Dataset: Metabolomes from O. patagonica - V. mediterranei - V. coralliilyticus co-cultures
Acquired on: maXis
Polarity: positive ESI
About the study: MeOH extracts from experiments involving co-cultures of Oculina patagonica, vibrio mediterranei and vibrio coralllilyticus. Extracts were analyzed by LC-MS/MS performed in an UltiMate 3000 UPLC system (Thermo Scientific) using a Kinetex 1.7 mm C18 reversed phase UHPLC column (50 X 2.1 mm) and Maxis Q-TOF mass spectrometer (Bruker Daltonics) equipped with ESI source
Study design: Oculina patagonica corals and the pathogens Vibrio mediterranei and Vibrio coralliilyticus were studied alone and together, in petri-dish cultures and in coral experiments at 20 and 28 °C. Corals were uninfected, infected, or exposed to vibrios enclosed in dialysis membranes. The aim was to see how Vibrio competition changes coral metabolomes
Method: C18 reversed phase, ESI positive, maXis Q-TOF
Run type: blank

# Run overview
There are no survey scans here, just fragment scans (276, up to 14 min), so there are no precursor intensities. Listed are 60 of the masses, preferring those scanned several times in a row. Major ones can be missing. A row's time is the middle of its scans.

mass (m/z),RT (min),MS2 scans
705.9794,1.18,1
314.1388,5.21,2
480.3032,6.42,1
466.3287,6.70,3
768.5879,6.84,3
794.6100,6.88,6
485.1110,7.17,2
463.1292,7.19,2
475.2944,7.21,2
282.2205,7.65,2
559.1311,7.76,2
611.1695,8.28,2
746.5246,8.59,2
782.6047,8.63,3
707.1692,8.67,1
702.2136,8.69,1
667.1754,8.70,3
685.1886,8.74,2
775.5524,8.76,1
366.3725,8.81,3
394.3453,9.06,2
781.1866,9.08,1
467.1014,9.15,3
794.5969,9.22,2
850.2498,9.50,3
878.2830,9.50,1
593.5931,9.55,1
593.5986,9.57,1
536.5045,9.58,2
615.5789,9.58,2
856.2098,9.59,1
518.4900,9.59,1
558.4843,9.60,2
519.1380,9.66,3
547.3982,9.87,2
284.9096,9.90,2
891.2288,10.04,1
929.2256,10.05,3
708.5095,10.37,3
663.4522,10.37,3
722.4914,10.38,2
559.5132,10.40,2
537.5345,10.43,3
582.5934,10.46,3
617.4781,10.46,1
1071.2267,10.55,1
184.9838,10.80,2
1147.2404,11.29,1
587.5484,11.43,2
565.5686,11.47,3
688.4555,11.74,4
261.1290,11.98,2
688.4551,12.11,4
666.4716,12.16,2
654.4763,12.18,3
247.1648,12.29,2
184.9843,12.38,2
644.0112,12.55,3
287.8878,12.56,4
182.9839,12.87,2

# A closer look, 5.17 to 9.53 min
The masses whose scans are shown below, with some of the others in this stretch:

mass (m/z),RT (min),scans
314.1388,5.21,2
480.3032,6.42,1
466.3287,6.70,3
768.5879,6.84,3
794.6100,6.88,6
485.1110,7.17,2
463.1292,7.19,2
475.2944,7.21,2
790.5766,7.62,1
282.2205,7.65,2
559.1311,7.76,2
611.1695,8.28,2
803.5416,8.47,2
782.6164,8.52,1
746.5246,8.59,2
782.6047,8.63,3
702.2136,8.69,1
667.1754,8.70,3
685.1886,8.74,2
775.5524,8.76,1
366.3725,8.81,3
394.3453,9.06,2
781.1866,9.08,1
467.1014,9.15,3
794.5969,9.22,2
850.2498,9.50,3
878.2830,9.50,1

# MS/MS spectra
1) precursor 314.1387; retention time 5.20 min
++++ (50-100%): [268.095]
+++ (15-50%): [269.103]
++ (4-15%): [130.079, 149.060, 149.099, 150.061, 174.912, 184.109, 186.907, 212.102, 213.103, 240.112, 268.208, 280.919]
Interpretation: [M+H]+ of C18H19NO4: Coumarin 314, CCOC(=O)c1cc2cc3c4c(c2oc1=O)CCCN4CCC3, or an isomer much like it. Confidence 0.90.
Annotated peaks: m/z 149.060 C9H9O2+ (C9H11NO2 lost); m/z 268.095 C16H14NO3+ (C2H6O lost)
Chance of each structure for C18H19NO4 [M+H]+: 0.44 Coumarin 314, CCOC(=O)c1cc2cc3c4c(c2oc1=O)CCCN4CCC3; 0.56 not listed

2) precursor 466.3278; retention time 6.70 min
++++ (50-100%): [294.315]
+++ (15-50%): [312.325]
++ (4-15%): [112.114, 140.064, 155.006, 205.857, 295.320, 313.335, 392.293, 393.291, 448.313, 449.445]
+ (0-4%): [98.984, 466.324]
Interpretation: Likely formula C23H48NO6P ([M+H]+, ion C23H49NO6P+). Confidence 0.95. Likely class: Glycerophospholipids.
Annotated peaks: m/z 112.114 C7H14N+; m/z 294.315 C20H40N+ (C3H9O6P lost); m/z 312.325 C20H42NO+ (C3H7O5P lost); m/z 392.293 C20H43NO4P+ (C3H6O2 lost); m/z 466.324 C23H49NO6P+ (precursor)
Chance of each structure for C23H48NO6P [M+H]+: 0.09 CCCCCCCCC=CCCCCCCCCNCCOP(=O)(O)OCC(O)CO (in silico); 0.91 not listed

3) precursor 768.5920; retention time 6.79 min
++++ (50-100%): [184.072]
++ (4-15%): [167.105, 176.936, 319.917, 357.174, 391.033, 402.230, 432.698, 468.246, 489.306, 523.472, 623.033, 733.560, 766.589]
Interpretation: Level 3: PC O-36:4 | C44H82NO7P | [M+H]+.
Annotated peaks: m/z 523.472 C33H63O4+; m/z 733.560 C44H78O6P+ (H2O + NH3 lost)

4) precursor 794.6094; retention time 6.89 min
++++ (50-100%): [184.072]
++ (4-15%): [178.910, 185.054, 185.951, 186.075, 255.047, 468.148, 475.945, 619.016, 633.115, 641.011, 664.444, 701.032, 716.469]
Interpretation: Lipid: PC O-38:5 (C46H84NO7P, [M+H]+).
Annotated peaks: m/z 184.072 C5H15NO4P+

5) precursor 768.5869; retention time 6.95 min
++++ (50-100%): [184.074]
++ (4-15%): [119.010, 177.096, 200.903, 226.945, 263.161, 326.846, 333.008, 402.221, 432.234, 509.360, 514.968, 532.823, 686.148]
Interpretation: Level 3: PC O-36:4 | C44H82NO7P | [M+H]+.
Annotated peaks: m/z 184.074 C5H15NO4P+; m/z 509.360 C26H54O7P+

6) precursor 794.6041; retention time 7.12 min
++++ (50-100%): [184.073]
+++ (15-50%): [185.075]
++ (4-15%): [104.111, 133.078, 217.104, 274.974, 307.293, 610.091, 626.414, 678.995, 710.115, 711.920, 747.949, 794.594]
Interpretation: [M+H]+ of PC O-38:5, C46H84NO7P (rule-based lipid annotation).
Annotated peaks: m/z 184.073 C5H15NO4P+; m/z 626.414 C34H61NO7P+ (C12H24 lost)

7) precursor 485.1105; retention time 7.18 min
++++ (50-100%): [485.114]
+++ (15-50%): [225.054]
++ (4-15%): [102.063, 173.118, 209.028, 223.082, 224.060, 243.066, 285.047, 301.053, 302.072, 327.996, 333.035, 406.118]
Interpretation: The ion is C23H21F3N2NaO3S+. This ion alone may not settle the call. Confidence 0.90.
Annotated peaks: m/z 173.118 C9H17O3+; m/z 485.114 C23H21F3N2NaO3S+ (precursor)

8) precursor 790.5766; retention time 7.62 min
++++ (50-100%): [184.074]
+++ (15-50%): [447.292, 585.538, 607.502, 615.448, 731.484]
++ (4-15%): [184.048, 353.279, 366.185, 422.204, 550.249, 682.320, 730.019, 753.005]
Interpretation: [M+H]+ of PC O-38:7, C46H80NO7P (rule-based lipid annotation).
Annotated peaks: m/z 353.279 C18H42O4P+

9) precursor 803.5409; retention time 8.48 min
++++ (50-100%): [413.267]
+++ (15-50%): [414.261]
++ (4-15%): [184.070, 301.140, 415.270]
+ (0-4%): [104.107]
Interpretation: The ion is C48H76NaO8+. Confidence 0.97. Likely class: Steroids and steroid derivatives.
Annotated peaks: m/z 301.140 C16H22NaO4+

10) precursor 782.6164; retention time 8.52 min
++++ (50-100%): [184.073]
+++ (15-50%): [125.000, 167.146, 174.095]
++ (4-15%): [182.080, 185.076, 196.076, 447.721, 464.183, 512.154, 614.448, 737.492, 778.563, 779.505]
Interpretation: A weak lead: SM 39:5;O2, C44H81N2O6P, [M+NH4]+. Confidence 0.58.
Annotated peaks: m/z 125.000 C2H6O4P+; m/z 182.080 C9H12NO3+; m/z 196.076 C13H10NO+

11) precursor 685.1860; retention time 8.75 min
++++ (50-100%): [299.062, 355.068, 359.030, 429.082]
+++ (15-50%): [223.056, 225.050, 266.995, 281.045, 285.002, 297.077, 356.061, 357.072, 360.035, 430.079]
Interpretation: Reads as siloxane background ion. This scan alone may not settle the call. Confidence 0.93.

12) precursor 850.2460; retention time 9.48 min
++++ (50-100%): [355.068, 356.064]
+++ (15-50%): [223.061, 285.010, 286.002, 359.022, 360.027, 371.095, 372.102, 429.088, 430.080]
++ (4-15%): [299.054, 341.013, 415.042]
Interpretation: Reads as siloxane background ion. This scan alone may not settle the call. Confidence 0.93.

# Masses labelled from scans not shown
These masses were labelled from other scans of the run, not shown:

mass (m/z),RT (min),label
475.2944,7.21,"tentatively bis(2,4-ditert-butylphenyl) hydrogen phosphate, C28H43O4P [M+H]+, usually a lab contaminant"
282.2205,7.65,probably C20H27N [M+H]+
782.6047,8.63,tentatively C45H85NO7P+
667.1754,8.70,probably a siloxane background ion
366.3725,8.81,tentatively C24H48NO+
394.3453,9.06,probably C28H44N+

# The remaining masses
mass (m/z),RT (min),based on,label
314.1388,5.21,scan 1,"Coumarin 314 or an isomer, C18H19NO4 [M+H]+, usually a lab contaminant"
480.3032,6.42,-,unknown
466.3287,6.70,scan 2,probably C23H48NO6P [M+H]+
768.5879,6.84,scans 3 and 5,"PC O-36:4, C44H82NO7P [M+H]+"
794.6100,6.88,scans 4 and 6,"PC O-38:5, C46H84NO7P [M+H]+"
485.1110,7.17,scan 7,probably C23H21F3N2NaO3S+
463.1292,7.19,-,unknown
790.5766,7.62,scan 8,"PC O-38:7, C46H80NO7P [M+H]+"
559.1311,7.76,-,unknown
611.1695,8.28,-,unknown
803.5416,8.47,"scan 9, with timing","C48H76NaO8+, though it may just be [M+K]+ of the molecule that gives 782.6164 (tentatively SM 39:5;O2)"
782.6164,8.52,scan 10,"tentatively SM 39:5;O2, C44H81N2O6P [M+NH4]+"
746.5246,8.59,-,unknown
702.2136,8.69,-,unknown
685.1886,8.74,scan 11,probably a siloxane background ion
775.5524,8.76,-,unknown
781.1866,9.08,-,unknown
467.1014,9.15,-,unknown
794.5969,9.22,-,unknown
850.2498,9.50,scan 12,probably a siloxane background ion
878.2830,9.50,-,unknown